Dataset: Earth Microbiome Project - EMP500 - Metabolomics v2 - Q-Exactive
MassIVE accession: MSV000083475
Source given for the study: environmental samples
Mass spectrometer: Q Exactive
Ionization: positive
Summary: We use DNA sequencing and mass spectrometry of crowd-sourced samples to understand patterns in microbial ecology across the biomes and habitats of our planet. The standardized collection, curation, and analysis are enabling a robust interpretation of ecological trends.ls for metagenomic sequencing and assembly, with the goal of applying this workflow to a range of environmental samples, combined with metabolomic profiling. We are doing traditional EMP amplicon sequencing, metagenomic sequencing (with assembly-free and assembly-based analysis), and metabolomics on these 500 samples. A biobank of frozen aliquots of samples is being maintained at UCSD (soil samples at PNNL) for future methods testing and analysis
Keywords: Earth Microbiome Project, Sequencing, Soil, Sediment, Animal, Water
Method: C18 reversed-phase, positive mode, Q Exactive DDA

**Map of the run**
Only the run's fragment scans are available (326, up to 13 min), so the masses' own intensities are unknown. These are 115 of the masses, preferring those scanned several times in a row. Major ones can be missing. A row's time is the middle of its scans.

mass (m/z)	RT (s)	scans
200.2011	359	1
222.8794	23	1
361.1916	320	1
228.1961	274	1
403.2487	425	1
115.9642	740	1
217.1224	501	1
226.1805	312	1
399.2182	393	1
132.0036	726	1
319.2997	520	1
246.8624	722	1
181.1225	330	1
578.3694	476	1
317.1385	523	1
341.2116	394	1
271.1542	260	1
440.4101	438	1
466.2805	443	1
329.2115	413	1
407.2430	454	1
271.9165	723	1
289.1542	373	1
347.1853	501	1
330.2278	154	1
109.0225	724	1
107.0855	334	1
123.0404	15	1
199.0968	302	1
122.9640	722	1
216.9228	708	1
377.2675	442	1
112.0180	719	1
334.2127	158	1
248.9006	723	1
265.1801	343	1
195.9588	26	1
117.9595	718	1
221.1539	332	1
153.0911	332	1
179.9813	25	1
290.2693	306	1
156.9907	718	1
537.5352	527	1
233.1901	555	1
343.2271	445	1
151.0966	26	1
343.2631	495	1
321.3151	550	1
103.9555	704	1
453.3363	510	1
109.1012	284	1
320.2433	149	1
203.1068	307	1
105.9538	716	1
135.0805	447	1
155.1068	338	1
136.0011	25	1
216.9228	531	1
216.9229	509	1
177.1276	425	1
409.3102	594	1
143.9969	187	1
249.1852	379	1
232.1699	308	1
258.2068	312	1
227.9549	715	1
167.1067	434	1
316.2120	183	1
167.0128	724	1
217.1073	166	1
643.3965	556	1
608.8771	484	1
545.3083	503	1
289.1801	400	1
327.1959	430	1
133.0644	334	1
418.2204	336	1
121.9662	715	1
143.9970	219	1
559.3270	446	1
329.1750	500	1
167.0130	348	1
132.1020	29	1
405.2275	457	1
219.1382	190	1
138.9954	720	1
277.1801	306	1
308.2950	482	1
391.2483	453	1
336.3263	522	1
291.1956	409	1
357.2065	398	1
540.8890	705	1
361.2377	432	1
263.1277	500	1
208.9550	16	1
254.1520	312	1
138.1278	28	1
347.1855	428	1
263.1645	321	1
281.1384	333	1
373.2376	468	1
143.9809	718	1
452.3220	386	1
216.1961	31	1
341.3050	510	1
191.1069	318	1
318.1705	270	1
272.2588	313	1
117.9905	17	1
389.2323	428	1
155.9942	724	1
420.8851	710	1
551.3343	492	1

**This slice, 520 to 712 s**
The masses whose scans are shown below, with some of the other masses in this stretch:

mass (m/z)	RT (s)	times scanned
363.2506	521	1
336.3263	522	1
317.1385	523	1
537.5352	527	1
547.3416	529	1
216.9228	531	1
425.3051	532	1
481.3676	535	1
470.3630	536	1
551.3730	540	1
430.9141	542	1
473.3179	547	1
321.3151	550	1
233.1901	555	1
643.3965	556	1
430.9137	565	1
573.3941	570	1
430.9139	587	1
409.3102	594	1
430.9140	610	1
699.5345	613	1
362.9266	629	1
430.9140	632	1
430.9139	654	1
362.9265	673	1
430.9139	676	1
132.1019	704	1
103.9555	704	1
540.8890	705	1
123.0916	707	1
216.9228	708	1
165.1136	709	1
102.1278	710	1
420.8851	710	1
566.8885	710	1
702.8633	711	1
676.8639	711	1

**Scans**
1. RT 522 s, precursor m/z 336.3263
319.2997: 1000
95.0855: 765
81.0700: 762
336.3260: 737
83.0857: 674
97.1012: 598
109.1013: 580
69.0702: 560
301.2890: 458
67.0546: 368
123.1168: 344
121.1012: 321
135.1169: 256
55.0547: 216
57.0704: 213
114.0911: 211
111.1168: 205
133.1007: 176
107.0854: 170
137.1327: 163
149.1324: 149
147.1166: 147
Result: Ion C22H42NO+, likely [M+H]+ of C22H41NO; structure open. (p = 0.93).
Peak formulas, by exact mass: m/z 55.0547 C4H7+; m/z 57.0704 C4H9+; m/z 67.0546 C5H7+; m/z 69.0702 C5H9+; m/z 81.0700 C6H9+; m/z 83.0857 C6H11+; m/z 95.0855 C7H11+; m/z 97.1012 C7H13+; m/z 107.0854 C8H11+; m/z 109.1013 C8H13+; m/z 111.1168 C8H15+; m/z 114.0911 C6H12NO+; m/z 121.1012 C9H13+; m/z 123.1168 C9H15+; m/z 133.1007 C10H13+; m/z 135.1169 C10H15+; m/z 137.1327 C10H17+; m/z 147.1166 C11H15+; m/z 149.1324 C11H17+; m/z 301.2890 C22H37+ (loss of H2O + NH3); m/z 319.2997 C22H39O+ (loss of NH3); m/z 336.3260 C22H42NO+ precursor

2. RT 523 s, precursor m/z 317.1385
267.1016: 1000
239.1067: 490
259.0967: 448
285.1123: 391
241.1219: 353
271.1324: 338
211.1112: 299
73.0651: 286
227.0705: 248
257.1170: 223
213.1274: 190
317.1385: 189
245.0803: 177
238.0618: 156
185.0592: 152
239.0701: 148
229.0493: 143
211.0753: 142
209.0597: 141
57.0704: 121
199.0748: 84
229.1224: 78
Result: Ion formula C18H21O5+; adduct and structure open. (p = 1.00).
Peak formulas, by exact mass: m/z 57.0704 C4H9+; m/z 73.0651 C4H9O+; m/z 185.0592 C12H9O2+; m/z 199.0748 C13H11O2+; m/z 211.0753 C14H11O2+; m/z 211.1112 C15H15O+; m/z 213.1274 C15H17O+; m/z 227.0705 C14H11O3+ (loss of C4H10O2); m/z 229.0493 C13H9O4+ (loss of C5H12O); m/z 229.1224 C15H17O2+ (loss of C3H4O3); m/z 238.0618 C15H10O3+•; m/z 239.0701 C15H11O3+; m/z 239.1067 C16H15O2+ (loss of C2H6O3); m/z 241.1219 C16H17O2+ (loss of C2H4O3); m/z 245.0803 C14H13O4+ (loss of C4H8O); m/z 257.1170 C16H17O3+ (loss of C2H4O2); m/z 259.0967 C15H15O4+ (loss of C3H6O); m/z 267.1016 C17H15O3+; m/z 271.1324 C17H19O3+ (loss of CH2O2); m/z 285.1123 C17H17O4+ (loss of CH4O); m/z 317.1385 C18H21O5+ precursor

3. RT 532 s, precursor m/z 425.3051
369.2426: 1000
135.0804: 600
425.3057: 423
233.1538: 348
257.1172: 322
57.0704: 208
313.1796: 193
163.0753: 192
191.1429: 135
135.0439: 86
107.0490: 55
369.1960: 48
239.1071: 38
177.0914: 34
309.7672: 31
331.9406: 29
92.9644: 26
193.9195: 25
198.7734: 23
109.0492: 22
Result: Ion formula C28H41O3+; adduct and structure open. May be an in-source fragment. (p = 0.99).
Peak formulas, by exact mass: m/z 57.0704 C4H9+; m/z 107.0490 C7H7O+; m/z 135.0439 C8H7O2+; m/z 135.0804 C9H11O+; m/z 163.0753 C10H11O2+; m/z 191.1429 C13H19O+; m/z 233.1538 C15H21O2+; m/z 257.1172 C16H17O3+; m/z 313.1796 C20H25O3+; m/z 369.2426 C24H33O3+ (loss of C4H8); m/z 425.3057 C28H41O3+ precursor

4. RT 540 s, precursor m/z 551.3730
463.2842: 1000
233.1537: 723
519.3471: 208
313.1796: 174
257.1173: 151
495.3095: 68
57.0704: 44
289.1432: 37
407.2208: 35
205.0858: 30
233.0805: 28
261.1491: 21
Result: Ion C35H51O5+, likely [M+H]+ of C35H50O5; structure open. (p = 0.71).
Peak formulas, by exact mass: m/z 57.0704 C4H9+; m/z 233.1537 C15H21O2+; m/z 257.1173 C16H17O3+; m/z 313.1796 C20H25O3+; m/z 463.2842 C30H39O4+ (loss of C5H12O); m/z 495.3095 C31H43O5+ (loss of C4H8); m/z 519.3471 C34H47O4+ (loss of CH4O)

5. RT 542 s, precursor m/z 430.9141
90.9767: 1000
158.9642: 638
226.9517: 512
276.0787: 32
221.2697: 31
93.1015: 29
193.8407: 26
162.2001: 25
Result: Likely salt cluster ion. (p = 0.84)

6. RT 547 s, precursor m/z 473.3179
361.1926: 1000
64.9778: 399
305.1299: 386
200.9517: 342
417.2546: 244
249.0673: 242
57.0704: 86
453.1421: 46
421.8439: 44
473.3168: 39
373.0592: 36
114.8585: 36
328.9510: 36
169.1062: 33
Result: Ion C29H46O3P+, likely [M+H]+ of C29H45O3P; structure open. (p = 0.86).
Peak formulas, by exact mass: m/z 57.0704 C4H9+; m/z 249.0673 C13H14O3P+; m/z 305.1299 C17H22O3P+; m/z 361.1926 C21H30O3P+; m/z 417.2546 C25H38O3P+ (loss of C4H8); m/z 473.3168 C29H46O3P+ precursor
Ranked candidates for C29H45O3P [M+H]+: CC(C)(C)c1ccc(OP(C)(=O)Oc2ccc(C(C)(C)C)cc2C(C)(C)C)c(C(C)(C)C)c1 (0.25); bis(2,4-ditert-butylphenyl) methyl phosphite, COP(Oc1ccc(C(C)(C)C)cc1C(C)(C)C)Oc1ccc(C(C)(C)C)cc1C(C)(C)C (0.14); Cc1cc(C(C)(C)C)c(OP(O)Oc2ccc(C(C)(C)C)cc2C(C)(C)C)c(C(C)(C)C)c1 (0.11); not listed (0.50)

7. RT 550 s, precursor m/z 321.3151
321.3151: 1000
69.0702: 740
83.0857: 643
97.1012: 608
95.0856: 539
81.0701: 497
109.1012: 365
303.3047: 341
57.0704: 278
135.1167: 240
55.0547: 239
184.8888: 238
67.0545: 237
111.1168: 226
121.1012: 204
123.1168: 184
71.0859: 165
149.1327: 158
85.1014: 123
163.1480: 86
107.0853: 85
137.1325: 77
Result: Ion formula C22H41O+; adduct and structure open. (p = 1.00).
Peak formulas, by exact mass: m/z 55.0547 C4H7+; m/z 57.0704 C4H9+; m/z 67.0545 C5H7+; m/z 69.0702 C5H9+; m/z 71.0859 C5H11+; m/z 81.0701 C6H9+; m/z 83.0857 C6H11+; m/z 85.1014 C6H13+; m/z 95.0856 C7H11+; m/z 97.1012 C7H13+; m/z 107.0853 C8H11+; m/z 109.1012 C8H13+; m/z 111.1168 C8H15+; m/z 121.1012 C9H13+; m/z 123.1168 C9H15+; m/z 135.1167 C10H15+; m/z 137.1325 C10H17+; m/z 149.1327 C11H17+; m/z 163.1480 C12H19+; m/z 303.3047 C22H39+ (loss of H2O); m/z 321.3151 C22H41O+ precursor

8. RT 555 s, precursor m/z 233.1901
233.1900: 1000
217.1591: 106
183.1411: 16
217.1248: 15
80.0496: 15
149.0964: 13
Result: Ion formula C16H25O+; adduct and structure open. (p = 0.97).
Peak formulas, by exact mass: m/z 149.0964 C10H13O+ (loss of C6H12); m/z 217.1591 C15H21O+ (loss of CH4); m/z 233.1900 C16H25O+ precursor
Ranked candidates for C16H24O [M+H]+: COc1cc2c(cc1C)C(C(C)C)CCC2C (0.08); COc1cc(C)cc2c1C(C)CCC2C(C)C (0.05); CC1=CC(=O)C2CC13CC(C(C)C)CCC23C (0.04); not listed (0.83)

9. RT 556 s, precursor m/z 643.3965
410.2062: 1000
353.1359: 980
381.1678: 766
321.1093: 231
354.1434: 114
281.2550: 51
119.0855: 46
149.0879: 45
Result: Ranked ion formulas (unconfirmed): C39H56NaO6+ 0.13.

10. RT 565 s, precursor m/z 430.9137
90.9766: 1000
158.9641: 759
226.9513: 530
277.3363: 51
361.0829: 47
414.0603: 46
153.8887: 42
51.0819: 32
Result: Likely salt cluster ion. (p = 0.84)

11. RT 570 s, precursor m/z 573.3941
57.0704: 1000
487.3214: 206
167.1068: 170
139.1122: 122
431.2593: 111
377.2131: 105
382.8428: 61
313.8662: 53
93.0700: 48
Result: Ion formula probably C38H53O4+. (p = 0.61).
Peak formulas, by exact mass: m/z 57.0704 C4H9+; m/z 93.0700 C7H9+; m/z 139.1122 C9H15O+; m/z 167.1068 C10H15O2+; m/z 431.2593 C29H35O3+; m/z 487.3214 C33H43O3+ (loss of C5H10O)

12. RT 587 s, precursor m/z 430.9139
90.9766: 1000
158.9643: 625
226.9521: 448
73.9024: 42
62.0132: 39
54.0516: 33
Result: Likely salt cluster ion. (p = 0.84)

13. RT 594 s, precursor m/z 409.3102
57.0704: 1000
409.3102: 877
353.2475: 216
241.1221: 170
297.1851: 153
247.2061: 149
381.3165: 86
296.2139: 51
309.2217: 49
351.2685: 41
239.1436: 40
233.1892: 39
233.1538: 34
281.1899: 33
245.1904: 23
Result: Ion C28H41O2+, likely [M+H]+ of C28H40O2; structure open. (p = 0.80).
Peak formulas, by exact mass: m/z 57.0704 C4H9+; m/z 239.1436 C17H19O+; m/z 241.1221 C16H17O2+; m/z 247.2061 C17H27O+; m/z 297.1851 C20H25O2+; m/z 309.2217 C22H29O+; m/z 351.2685 C25H35O+ (loss of C3H6O); m/z 353.2475 C24H33O2+ (loss of C4H8); m/z 381.3165 C27H41O+ (loss of CO); m/z 409.3102 C28H41O2+ precursor
Ranked candidates for C28H40O2 [M+H]+: CC(C)(C)C1=CC(=C2C=C(C(C)(C)C)C(=O)C(C(C)(C)C)=C2)C=C(C(C)(C)C)C1=O (0.48); CC(C)(C)C1=CC(=C2C=C(C(C)(C)C)C=C(C(C)(C)C)C2=O)C(=O)C(C(C)(C)C)=C1 (0.08); CC(C)(C)C1=CC(=O)C=C(C(C)(C)C)C1=C1C(C(C)(C)C)=CC(=O)C=C1C(C)(C)C (0.05); CC(C)(C)C1=CC(=C2C=C(C(C)(C)C)C(=O)C(C(C)(C)C)=C2)C(=O)C(C(C)(C)C)=C1 (0.05); CC(C)CC1=CC(=C2C=C(C(C)(C)C)C(=O)C(C(C)(C)C)=C2)C=C(CC(C)C)C1=O (0.04); not listed (0.30)

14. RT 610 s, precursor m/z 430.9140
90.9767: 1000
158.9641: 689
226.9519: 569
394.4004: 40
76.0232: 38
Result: Likely salt cluster ion. (p = 0.84)

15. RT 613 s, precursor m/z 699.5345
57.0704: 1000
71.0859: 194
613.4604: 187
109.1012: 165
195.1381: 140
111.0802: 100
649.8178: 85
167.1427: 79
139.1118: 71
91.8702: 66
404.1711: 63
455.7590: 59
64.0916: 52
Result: Ranked ion formulas (unconfirmed): C47H71O4+ 0.62. If right, neutral C47H70O4, [M+H]+. If C47H71O4+: assigned product ions: 613.4604 C42H61O3+, 195.1381 C12H19O2+, 167.1427 C11H19O+, 139.1118 C9H15O+, 111.0802 C7H11O+, 109.1012 C8H13+, 71.0859 C5H11+, 57.0704 C4H9+.

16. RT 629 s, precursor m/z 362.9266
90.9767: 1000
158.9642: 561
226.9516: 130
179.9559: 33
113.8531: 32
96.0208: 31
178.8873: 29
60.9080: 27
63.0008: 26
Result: Likely salt cluster ion. (p = 0.94)

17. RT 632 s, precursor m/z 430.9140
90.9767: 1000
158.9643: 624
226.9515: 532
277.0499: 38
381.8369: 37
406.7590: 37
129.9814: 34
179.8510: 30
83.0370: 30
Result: Likely salt cluster ion. (p = 0.84)

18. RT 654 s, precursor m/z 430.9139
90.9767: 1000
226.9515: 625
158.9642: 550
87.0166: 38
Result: Likely salt cluster ion. (p = 0.84)

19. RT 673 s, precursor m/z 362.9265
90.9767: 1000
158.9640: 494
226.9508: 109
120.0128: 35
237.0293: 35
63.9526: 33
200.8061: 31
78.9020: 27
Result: Likely salt cluster ion. (p = 0.94)

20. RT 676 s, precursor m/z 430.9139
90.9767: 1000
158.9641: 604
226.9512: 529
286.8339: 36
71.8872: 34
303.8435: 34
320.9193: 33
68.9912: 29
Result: Likely salt cluster ion. (p = 0.84)

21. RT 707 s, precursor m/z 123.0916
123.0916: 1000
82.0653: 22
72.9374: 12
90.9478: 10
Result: Ion formula C7H11N2+; adduct and structure open. (p = 1.00).
Peak formulas, by exact mass: m/z 82.0653 C5H8N+ (loss of C2H3N); m/z 123.0916 C7H11N2+ precursor

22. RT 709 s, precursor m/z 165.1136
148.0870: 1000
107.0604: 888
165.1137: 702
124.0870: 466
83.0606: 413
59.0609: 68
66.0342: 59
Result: Ion formula C8H13N4+; adduct and structure open. (p = 1.00).
Peak formulas, by exact mass: m/z 59.0609 C2H7N2+; m/z 66.0342 C4H4N+ (loss of C4H9N3); m/z 83.0606 C4H7N2+ (loss of C4H6N2); m/z 107.0604 C6H7N2+ (loss of C2H6N2); m/z 124.0870 C6H10N3+ (loss of C2H3N); m/z 148.0870 C8H10N3+ (loss of NH3); m/z 165.1137 C8H13N4+ precursor

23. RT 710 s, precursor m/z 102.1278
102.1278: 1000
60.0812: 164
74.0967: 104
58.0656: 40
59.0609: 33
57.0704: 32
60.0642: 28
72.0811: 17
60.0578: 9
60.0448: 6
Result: Ion formula C6H16N+; adduct and structure open. (p = 1.00). Likely class: Organonitrogen compounds.
Peak formulas, by exact mass: m/z 57.0704 C4H9+ (loss of C2H7N); m/z 58.0656 C3H8N+ (loss of C3H8); m/z 60.0812 C3H10N+ (loss of C3H6); m/z 72.0811 C4H10N+ (loss of C2H6); m/z 74.0967 C4H12N+ (loss of C2H4); m/z 102.1278 C6H16N+ precursor

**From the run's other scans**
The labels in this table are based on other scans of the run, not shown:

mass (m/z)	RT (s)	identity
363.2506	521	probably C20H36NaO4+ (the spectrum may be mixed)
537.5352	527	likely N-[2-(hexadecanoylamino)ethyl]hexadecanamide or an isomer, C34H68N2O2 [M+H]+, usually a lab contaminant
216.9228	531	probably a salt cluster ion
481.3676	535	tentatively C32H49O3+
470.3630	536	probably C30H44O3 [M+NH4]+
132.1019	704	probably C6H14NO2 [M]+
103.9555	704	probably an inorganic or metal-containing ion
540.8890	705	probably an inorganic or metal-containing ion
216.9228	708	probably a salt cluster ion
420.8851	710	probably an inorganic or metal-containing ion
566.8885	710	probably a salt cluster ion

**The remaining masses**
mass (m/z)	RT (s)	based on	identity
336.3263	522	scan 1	probably C22H41NO [M+H]+
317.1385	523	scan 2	C18H21O5+
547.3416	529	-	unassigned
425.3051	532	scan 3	C28H41O3+
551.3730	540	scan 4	probably C35H50O5 [M+H]+
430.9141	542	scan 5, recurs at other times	probably a salt cluster ion (perhaps background, or a peak's tail)
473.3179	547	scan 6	probably C29H45O3P [M+H]+
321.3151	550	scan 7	C22H41O+
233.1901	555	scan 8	C16H25O+
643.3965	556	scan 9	unassigned
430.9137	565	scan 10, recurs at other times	probably a salt cluster ion (perhaps background, or a peak's tail)
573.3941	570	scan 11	tentatively C38H53O4+
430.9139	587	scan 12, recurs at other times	probably a salt cluster ion (perhaps background, or a peak's tail)
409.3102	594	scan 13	probably C28H40O2 [M+H]+
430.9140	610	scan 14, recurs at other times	probably a salt cluster ion (perhaps background, or a peak's tail)
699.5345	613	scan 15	unassigned
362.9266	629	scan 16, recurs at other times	probably a salt cluster ion (perhaps background, or a peak's tail)
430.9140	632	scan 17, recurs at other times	probably a salt cluster ion (perhaps background, or a peak's tail)
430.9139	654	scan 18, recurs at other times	probably a salt cluster ion (perhaps background, or a peak's tail)
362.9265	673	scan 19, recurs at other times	probably a salt cluster ion (perhaps background, or a peak's tail)
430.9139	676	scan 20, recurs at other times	probably a salt cluster ion (perhaps background, or a peak's tail)
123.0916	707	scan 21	C7H11N2+
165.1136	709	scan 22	C8H13N4+
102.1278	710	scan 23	C6H16N+
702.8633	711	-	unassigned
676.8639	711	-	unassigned